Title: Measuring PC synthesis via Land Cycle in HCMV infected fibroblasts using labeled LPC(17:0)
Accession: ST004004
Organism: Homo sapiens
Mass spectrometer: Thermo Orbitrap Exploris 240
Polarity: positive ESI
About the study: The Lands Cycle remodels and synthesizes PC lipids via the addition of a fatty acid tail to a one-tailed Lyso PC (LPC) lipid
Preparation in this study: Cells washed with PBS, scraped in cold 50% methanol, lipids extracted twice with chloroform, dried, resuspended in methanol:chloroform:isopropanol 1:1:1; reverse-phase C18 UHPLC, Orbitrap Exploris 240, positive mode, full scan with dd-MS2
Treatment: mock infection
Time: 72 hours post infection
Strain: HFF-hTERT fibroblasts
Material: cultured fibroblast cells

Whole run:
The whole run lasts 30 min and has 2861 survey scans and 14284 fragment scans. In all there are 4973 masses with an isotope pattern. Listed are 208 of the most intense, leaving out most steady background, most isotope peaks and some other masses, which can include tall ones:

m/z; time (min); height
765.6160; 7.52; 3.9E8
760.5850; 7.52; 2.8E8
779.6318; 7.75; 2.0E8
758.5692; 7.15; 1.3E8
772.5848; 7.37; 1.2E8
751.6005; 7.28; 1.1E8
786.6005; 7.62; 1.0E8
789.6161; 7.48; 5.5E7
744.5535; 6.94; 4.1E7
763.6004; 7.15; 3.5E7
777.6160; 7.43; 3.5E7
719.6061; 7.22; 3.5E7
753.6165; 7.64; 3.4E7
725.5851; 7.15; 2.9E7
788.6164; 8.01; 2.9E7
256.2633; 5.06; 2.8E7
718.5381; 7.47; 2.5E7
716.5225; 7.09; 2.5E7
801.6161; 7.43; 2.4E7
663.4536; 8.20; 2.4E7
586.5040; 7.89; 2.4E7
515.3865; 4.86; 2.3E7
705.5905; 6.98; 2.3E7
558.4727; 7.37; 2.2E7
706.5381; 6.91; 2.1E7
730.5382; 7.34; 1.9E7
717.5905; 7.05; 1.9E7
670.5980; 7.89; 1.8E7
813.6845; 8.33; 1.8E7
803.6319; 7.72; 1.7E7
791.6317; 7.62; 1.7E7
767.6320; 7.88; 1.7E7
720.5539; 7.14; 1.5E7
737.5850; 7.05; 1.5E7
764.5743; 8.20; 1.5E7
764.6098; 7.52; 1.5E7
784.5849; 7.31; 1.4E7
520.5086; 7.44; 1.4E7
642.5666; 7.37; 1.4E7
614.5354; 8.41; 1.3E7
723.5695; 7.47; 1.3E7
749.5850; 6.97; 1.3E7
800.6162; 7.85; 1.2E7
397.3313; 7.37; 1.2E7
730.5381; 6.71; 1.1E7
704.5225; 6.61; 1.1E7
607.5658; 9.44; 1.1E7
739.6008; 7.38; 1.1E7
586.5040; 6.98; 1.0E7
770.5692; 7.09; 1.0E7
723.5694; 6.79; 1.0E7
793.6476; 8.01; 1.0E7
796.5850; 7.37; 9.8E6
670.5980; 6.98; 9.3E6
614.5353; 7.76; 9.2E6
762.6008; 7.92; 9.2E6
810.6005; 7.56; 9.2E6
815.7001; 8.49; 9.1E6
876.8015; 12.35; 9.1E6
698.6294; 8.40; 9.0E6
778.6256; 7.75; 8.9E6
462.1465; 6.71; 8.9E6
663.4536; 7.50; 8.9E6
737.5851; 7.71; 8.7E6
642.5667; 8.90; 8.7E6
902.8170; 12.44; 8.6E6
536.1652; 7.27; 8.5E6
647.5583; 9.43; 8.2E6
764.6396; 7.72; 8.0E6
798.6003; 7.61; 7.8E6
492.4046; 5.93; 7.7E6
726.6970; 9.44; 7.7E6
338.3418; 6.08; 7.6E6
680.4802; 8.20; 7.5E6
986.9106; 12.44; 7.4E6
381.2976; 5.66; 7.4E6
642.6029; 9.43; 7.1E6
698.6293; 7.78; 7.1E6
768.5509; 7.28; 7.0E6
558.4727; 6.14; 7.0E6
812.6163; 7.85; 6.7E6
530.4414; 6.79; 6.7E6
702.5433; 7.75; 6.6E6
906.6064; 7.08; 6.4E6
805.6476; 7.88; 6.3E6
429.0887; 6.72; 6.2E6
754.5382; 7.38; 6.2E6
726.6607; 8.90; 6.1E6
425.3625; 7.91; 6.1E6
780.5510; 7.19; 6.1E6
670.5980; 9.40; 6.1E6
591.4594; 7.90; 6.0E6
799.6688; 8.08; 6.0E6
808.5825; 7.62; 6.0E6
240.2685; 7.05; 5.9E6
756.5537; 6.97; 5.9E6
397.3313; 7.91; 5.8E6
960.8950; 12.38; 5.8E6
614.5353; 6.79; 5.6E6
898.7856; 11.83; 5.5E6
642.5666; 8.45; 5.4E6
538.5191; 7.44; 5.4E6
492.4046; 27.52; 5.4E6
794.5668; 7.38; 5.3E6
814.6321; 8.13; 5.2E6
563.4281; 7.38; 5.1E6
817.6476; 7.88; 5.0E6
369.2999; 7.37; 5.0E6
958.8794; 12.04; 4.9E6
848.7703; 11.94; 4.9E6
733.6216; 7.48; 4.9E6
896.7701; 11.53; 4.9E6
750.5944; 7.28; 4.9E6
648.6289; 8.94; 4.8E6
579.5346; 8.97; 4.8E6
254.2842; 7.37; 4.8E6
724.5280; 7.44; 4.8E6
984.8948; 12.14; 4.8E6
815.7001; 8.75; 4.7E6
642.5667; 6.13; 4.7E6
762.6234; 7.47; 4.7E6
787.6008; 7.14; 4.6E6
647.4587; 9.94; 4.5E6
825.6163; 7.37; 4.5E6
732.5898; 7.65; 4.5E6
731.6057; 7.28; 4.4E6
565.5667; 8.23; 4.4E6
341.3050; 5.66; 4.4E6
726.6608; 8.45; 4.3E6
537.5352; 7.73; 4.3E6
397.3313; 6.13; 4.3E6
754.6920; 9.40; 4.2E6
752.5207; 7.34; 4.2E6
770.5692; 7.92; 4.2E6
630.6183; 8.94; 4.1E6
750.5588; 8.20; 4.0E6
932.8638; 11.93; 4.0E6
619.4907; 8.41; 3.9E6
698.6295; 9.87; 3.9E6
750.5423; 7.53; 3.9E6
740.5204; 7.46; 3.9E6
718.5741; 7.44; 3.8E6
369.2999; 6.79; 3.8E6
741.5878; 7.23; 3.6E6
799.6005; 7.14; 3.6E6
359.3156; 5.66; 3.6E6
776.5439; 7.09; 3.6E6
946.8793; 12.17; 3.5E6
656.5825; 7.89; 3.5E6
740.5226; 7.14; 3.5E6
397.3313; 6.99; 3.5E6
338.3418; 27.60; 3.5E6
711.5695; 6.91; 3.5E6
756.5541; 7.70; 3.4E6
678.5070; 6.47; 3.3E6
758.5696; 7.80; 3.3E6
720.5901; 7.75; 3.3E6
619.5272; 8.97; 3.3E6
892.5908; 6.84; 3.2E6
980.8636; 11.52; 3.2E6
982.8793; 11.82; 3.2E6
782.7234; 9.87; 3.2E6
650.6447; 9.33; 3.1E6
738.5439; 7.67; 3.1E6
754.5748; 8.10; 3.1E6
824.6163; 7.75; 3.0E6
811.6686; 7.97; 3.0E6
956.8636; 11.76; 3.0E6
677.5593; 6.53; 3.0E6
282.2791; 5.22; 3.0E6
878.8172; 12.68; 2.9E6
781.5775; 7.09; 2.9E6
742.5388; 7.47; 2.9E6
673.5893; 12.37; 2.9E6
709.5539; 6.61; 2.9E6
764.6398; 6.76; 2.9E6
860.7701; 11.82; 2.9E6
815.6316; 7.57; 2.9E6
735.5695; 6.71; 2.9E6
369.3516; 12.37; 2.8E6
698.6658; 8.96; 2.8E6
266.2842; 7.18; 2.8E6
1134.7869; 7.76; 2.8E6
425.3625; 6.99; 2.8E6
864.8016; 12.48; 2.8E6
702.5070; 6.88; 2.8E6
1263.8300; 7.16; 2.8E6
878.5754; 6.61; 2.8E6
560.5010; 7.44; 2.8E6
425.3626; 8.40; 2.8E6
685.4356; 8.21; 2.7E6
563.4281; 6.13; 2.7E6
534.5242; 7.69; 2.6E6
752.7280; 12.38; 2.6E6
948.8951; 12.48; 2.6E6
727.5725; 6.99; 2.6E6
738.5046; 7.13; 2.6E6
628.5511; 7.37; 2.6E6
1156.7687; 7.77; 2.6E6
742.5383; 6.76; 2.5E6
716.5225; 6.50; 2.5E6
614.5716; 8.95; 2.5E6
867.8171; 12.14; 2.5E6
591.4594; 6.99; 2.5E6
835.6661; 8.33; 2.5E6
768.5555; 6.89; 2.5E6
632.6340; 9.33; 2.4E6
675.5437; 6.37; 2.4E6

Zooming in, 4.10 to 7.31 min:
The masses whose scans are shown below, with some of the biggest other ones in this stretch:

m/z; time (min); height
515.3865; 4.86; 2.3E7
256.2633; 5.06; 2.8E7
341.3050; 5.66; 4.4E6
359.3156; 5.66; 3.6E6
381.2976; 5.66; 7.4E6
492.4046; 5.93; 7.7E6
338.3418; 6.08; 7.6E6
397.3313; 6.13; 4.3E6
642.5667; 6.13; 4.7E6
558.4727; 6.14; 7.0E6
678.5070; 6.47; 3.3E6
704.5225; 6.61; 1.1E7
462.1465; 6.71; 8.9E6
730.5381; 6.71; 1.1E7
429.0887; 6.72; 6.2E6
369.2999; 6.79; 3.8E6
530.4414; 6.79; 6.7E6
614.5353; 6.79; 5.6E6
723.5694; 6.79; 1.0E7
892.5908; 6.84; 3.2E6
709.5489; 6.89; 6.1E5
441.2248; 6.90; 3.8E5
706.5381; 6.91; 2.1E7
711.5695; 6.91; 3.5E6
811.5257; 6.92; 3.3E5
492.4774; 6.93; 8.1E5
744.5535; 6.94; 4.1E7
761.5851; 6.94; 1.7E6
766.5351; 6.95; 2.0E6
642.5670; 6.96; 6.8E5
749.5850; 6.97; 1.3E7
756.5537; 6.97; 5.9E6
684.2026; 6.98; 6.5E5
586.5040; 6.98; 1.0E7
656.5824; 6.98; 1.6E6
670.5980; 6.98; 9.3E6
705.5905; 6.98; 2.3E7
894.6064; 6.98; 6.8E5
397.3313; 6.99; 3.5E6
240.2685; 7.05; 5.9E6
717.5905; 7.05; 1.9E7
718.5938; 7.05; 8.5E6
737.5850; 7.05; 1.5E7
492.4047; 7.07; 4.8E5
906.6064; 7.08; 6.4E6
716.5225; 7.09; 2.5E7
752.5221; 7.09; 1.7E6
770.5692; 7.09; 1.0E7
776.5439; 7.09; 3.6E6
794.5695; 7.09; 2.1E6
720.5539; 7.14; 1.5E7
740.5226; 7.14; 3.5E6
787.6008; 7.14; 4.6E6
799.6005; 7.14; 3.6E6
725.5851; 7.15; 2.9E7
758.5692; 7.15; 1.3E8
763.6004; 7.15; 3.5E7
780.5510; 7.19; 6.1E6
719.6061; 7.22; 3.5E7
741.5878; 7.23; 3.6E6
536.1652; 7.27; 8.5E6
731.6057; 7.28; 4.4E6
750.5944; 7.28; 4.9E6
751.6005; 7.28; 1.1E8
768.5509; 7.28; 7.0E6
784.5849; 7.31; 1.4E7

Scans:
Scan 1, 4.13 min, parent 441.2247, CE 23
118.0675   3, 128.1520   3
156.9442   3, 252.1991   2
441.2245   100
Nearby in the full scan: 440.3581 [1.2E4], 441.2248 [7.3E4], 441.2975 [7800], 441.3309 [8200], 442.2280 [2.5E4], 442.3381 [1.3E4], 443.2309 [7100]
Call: Tentative composition C24H34NaO6+. Another ion of the same compound would help confirm this.

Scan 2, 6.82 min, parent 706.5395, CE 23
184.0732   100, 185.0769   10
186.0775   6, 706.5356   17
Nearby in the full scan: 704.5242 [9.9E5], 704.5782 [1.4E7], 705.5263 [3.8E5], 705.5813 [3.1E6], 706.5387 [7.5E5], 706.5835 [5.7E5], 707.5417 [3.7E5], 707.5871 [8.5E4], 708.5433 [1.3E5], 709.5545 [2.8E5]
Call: C38H77NO8P+; most likely C38H76NO8P as [M+H]+. No structure assigned. (p = 0.97). Class: Glycerophospholipids.
Annotated peaks: m/z 184.0732 C5H15NO4P+; m/z 706.5356 precursor

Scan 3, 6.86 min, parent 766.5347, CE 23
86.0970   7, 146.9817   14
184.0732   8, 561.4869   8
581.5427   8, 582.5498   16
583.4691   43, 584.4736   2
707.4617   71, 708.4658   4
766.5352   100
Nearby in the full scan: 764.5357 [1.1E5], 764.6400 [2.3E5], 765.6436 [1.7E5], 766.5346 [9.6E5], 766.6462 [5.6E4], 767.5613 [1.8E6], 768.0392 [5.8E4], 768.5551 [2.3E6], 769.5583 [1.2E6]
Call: Composition C41H78NNaO8P+; not identified further. (p = 0.98). Class: Glycerophospholipids.
Annotated peaks: m/z 86.0970 C5H12N+; m/z 146.9817 C2H5NaO4P+; m/z 561.4869 C36H65O4+; m/z 707.4617 C38H69NaO8P+ loss of C3H9N; m/z 766.5352 precursor

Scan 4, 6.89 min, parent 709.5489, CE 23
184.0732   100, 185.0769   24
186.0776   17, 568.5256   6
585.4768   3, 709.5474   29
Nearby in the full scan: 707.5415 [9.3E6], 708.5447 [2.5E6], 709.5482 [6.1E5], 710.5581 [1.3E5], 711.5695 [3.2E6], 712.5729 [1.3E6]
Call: Composition C37H78N2O8P+; not identified further. Another ion of the same compound would help confirm this. (p = 0.97).
Annotated peaks: m/z 184.0732 C5H15NO4P+; m/z 709.5474 precursor

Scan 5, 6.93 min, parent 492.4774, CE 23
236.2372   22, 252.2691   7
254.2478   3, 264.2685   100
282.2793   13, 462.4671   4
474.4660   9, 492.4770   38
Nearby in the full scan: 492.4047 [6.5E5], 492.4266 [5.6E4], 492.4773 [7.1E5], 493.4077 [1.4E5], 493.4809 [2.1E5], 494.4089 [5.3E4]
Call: Lipid: Cer 18:1;O2/14:0 (C32H63NO3, [M+H-H2O]+).
Annotated peaks: m/z 236.2372 C16H30N+; m/z 252.2691 C17H34N+; m/z 264.2685 C18H34N+; m/z 282.2793 C18H36NO+; m/z 462.4671 C31H60NO+ loss of CH2O; m/z 474.4660 C32H60NO+ loss of H2O; m/z 492.4770 precursor

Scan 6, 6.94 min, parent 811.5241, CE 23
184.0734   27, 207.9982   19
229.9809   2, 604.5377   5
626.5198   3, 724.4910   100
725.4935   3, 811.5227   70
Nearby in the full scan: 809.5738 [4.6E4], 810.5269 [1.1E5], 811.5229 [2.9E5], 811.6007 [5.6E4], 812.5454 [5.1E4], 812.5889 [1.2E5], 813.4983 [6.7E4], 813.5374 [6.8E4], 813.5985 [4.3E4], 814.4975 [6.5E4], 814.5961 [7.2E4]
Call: Composition C46H77NaO8P+; not identified further. Another ion of the same compound would help confirm this.

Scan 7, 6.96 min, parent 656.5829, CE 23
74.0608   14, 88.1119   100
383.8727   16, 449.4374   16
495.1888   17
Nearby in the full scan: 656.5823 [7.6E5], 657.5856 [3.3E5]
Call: Composition C39H78NO6+; not identified further. (p = 0.95)

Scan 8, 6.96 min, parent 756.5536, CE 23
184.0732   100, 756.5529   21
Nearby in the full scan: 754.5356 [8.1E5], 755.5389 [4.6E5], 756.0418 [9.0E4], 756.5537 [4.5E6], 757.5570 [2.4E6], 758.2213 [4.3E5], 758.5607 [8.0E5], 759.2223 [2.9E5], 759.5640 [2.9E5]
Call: C42H79NO8P+; most likely C42H78NO8P as [M+H]+. No structure assigned. (p = 0.91). Class: Glycerophospholipids.
Annotated peaks: m/z 184.0732 C5H15NO4P+; m/z 756.5529 precursor

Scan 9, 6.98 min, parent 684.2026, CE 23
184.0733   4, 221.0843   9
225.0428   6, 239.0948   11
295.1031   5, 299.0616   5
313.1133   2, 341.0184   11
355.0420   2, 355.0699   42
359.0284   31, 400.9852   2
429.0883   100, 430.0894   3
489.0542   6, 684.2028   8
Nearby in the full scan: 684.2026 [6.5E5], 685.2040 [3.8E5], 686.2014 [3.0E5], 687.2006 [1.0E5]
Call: Reads as siloxane background ion. (p = 0.95)

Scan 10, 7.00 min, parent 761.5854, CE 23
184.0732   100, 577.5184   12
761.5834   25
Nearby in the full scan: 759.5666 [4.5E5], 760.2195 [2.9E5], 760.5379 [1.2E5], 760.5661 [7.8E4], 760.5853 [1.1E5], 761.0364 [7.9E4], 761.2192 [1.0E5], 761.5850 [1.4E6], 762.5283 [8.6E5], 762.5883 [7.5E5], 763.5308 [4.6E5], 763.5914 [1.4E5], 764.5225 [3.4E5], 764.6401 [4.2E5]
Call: Likely the lipid PC 34:1 (C42H82NO8P, [M+H]+). The selected precursor is its M+1 isotope peak. (p = 0.87)

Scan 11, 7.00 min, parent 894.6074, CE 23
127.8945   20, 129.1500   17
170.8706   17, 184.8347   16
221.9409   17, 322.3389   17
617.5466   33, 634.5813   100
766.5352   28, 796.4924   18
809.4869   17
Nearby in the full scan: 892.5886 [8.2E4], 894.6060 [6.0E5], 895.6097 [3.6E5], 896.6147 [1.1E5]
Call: Fragments are those of a phosphatidylinositol. Mass fits PI 37:2, C46H85O13P, as [M+NH4]+.

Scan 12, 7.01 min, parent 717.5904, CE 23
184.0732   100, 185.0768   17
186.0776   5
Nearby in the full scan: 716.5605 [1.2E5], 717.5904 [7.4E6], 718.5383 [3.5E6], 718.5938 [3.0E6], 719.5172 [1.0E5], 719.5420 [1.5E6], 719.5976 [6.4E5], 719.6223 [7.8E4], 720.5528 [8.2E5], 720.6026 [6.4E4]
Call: C40H82N2O6P+; most likely C40H81N2O6P as [M+H]+. No structure assigned. (p = 0.99). Class: Sphingolipids.
Annotated peaks: m/z 184.0732 C5H15NO4P+

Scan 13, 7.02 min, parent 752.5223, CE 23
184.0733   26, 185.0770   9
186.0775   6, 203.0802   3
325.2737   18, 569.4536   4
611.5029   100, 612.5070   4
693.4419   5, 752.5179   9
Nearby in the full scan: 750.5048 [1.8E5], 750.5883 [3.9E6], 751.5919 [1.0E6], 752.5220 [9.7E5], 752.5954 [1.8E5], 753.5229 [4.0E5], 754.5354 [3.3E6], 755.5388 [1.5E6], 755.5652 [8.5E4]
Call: Composition C42H75NO8P+; not identified further. (p = 1.00). Class: Glycerophospholipids.
Annotated peaks: m/z 184.0733 C5H15NO4P+; m/z 325.2737 C20H37O3+; m/z 569.4536 C30H66O7P+ loss of C12H9NO; m/z 611.5029 C40H67O4+ loss of C2H8NO4P; m/z 752.5179 precursor

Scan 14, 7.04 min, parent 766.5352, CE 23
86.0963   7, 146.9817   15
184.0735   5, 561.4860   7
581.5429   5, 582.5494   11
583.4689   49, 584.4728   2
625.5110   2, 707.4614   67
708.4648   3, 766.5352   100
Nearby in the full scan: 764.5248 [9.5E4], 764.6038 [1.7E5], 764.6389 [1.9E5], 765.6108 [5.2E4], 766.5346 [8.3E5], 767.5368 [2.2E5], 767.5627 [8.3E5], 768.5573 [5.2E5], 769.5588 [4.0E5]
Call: Composition C41H78NNaO8P+; not identified further. (p = 0.98). Class: Glycerophospholipids.
Annotated peaks: m/z 86.0963 C5H12N+; m/z 146.9817 C2H5NaO4P+; m/z 707.4614 C38H69NaO8P+ loss of C3H9N; m/z 766.5352 precursor

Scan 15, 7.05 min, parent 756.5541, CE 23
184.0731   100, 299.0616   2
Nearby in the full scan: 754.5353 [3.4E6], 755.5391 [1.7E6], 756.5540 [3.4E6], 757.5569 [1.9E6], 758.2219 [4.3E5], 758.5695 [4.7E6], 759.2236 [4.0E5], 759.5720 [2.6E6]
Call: Fragments are those of a phosphatidylcholine. Mass fits PC 34:3, C42H78NO8P, as [M+H]+.
Annotated peaks: m/z 184.0731 C5H15NO4P+

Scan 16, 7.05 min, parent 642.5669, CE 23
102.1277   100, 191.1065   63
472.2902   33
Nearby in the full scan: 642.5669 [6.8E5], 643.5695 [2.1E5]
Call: Composition C38H76NO6+; not identified further. (p = 0.98). Class: Glycerolipids. A better scan would help confirm this.
Annotated peaks: m/z 191.1065 C12H15O2+

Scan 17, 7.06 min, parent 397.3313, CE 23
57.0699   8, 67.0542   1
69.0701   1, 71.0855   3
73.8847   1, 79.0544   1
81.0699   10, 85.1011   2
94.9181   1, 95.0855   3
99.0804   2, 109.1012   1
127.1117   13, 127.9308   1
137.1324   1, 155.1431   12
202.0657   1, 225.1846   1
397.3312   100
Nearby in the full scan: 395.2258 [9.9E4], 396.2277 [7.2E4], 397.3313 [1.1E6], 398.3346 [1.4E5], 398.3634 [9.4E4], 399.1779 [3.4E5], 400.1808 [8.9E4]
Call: Composition C24H45O4+; not identified further. (p = 0.99). Class: Fatty Acyls.
Annotated peaks: m/z 57.0699 C4H9+; m/z 67.0542 C5H7+; m/z 69.0701 C5H9+; m/z 71.0855 C5H11+; m/z 79.0544 C6H7+; m/z 81.0699 C6H9+; m/z 85.1011 C6H13+; m/z 95.0855 C7H11+; m/z 99.0804 C6H11O+; m/z 109.1012 C8H13+; m/z 127.1117 C8H15O+; m/z 137.1324 C10H17+; m/z 155.1431 C10H19O+; m/z 225.1846 C14H25O2+ loss of C10H20O2; m/z 397.3312 precursor

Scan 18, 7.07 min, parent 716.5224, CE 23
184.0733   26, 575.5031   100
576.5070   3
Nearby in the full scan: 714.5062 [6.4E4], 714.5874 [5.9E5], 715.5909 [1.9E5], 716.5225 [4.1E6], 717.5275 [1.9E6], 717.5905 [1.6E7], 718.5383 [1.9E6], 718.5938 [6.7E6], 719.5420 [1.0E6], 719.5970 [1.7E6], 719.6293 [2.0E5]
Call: Composition C39H75NO8P+; not identified further. (p = 1.00). Class: Glycerophospholipids.
Annotated peaks: m/z 184.0733 C5H15NO4P+; m/z 575.5031 C37H67O4+ loss of C2H8NO4P

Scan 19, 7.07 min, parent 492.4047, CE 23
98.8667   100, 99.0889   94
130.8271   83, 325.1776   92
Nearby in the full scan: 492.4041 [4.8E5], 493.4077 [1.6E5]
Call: Tentative composition C30H54NO4+. A better scan would help confirm this. Some main peaks are unassigned, so the spectrum may be mixed.

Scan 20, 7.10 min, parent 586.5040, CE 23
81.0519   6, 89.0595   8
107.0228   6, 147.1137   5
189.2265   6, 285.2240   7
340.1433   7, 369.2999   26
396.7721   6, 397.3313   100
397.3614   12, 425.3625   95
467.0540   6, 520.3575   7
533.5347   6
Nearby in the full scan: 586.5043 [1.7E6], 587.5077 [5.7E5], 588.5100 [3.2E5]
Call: C34H68NO6+; most likely C34H64O6 as [M+NH4]+. No structure assigned. A better scan would help confirm this. (p = 0.71).
Annotated peaks: m/z 369.2999 C22H41O4+; m/z 397.3313 C24H45O4+ loss of C10H23NO2; m/z 425.3625 C26H49O4+ loss of C8H19NO2

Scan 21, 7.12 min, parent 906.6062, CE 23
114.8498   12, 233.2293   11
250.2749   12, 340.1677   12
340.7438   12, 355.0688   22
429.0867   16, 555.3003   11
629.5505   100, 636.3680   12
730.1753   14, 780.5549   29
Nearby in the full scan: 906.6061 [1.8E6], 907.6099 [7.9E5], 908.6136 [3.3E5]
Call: Tentative composition C47H89NO13P+. (p = 0.66).
Annotated peaks: m/z 340.1677 C17H27NO4P+; m/z 629.5505 C41H73O4+; m/z 780.5549 C44H79NO8P+

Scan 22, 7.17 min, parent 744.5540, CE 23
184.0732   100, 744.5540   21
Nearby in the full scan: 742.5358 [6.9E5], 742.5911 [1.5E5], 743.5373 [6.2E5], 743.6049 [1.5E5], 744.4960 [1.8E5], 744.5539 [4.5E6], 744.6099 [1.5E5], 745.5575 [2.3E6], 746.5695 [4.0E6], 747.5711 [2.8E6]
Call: C41H79NO8P+; most likely C41H78NO8P as [M+H]+. No structure assigned. (p = 1.00).
Annotated peaks: m/z 184.0732 C5H15NO4P+; m/z 744.5540 precursor

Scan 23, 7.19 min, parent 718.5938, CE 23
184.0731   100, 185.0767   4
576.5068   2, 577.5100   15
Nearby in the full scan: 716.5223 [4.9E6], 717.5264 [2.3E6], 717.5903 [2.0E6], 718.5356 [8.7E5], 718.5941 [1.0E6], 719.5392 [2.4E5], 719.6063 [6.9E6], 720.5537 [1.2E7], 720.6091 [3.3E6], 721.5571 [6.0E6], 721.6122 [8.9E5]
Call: [M+H]+ of SM 35:1;O2, C40H81N2O6P. The selected precursor is its M+1 isotope peak. (p = 0.93)

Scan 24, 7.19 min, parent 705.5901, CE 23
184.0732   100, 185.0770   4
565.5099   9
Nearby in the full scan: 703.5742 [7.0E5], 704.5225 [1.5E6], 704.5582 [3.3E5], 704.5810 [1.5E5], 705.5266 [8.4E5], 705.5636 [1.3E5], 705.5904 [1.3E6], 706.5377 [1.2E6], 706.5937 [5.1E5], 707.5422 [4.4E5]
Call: C39H82N2O6P+; most likely C39H81N2O6P as [M+H]+. No structure assigned. (p = 0.85). Class: Sphingolipids.
Annotated peaks: m/z 184.0732 C5H15NO4P+

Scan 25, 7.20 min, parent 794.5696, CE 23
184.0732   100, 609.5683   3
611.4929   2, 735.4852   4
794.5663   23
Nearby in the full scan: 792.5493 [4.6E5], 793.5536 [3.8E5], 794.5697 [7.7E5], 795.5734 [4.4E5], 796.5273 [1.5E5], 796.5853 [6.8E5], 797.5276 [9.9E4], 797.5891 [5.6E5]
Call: Tentative composition C45H81NO8P+. (p = 0.85). Class: Glycerophospholipids.
Annotated peaks: m/z 184.0732 C5H15NO4P+; m/z 794.5663 precursor

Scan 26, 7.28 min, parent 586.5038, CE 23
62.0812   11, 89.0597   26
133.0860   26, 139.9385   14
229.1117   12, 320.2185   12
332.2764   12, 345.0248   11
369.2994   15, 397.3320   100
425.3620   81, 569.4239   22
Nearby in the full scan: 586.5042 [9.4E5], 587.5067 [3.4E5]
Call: Tentative composition C34H68NO6+.
Annotated peaks: m/z 369.2994 C22H41O4+; m/z 397.3320 C24H45O4+ loss of C10H23NO2; m/z 425.3620 C26H49O4+ loss of C8H19NO2

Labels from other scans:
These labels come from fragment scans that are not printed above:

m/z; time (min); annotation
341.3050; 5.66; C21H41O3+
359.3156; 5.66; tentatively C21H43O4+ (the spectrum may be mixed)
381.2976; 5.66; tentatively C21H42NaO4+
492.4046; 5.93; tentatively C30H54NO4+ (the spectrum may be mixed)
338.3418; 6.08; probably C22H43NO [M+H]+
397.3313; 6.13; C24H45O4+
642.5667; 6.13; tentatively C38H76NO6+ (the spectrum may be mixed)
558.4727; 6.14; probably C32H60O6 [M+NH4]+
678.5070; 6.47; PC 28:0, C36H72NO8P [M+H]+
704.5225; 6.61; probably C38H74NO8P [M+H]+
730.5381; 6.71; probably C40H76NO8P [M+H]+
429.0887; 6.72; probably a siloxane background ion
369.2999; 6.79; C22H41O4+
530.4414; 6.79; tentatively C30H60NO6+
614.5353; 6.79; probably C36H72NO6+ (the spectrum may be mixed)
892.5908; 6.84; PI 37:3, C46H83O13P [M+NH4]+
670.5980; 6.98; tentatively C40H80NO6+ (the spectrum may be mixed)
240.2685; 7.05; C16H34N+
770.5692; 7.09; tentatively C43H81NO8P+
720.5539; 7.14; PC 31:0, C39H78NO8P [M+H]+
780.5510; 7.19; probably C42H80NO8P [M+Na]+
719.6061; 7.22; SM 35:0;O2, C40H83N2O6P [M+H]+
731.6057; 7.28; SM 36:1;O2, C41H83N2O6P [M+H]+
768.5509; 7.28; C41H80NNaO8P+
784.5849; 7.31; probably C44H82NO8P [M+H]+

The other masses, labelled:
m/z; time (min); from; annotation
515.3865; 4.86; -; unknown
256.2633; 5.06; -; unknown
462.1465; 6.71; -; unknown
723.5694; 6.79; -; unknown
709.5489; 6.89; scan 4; probably C37H78N2O8P+
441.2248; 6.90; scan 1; tentatively C24H34NaO6+
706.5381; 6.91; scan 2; probably C38H76NO8P [M+H]+
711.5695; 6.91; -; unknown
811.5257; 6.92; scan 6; probably C46H77NaO8P+
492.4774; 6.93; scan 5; Cer 18:1;O2/14:0, C32H63NO3 [M+H-H2O]+
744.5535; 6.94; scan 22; probably C41H78NO8P [M+H]+
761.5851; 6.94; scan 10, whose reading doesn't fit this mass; unknown
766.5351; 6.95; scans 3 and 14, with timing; probably [M+Na]+ of the molecule that gives 744.5535 (C41H78NO8P)
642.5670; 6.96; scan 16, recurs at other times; probably C38H76NO6+ (perhaps background, or a peak's tail)
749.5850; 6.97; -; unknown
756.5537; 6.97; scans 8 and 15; PC 34:3, C42H78NO8P [M+H]+
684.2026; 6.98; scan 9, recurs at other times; probably a siloxane background ion (perhaps background, or a peak's tail)
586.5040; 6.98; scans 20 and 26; probably C34H64O6 [M+NH4]+
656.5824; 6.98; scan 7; C39H78NO6+
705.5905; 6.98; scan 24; probably C39H81N2O6P [M+H]+
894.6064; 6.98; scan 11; PI 37:2, C46H85O13P [M+NH4]+
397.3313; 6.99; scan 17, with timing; C24H45O4+, probably an in-source fragment of the molecule that gives 586.5040 (C34H64O6)
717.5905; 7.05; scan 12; probably C40H81N2O6P [M+H]+
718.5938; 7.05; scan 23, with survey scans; probably an isotope peak of 717.5905
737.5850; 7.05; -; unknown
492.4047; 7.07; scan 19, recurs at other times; tentatively C30H54NO4+ (the spectrum may be mixed) (perhaps background, or a peak's tail)
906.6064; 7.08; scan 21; tentatively C47H89NO13P+
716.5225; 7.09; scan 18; C39H75NO8P+
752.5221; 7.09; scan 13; C42H75NO8P+
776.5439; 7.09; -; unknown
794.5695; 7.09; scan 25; tentatively C45H81NO8P+
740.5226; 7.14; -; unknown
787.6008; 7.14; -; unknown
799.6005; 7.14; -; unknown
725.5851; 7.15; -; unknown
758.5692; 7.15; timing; probably [M+H]+ of the molecule that gives 780.5510 (C42H80NO8P)
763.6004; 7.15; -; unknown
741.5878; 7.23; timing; probably [M+Na]+ of the molecule that gives 719.6061 (SM 35:0;O2)
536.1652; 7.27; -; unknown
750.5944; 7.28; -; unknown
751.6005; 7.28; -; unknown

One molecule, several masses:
- At 6.94 min, 2 masses probably come from one molecule, C41H78NO8P: 744.5535 [M+H]+ and 766.5351 [M+Na]+.
- At 6.98 min, 2 masses probably come from one molecule, C34H64O6: 586.5040 [M+NH4]+ and 397.3313 fragment.
- At 7.19 min, 2 masses probably come from one molecule, C42H80NO8P: 780.5510 [M+Na]+ and 758.5692 [M+H]+.
- At 7.22 min, 2 masses probably come from one molecule, SM 35:0;O2 (C40H83N2O6P): 719.6061 [M+H]+ and 741.5878 [M+Na]+.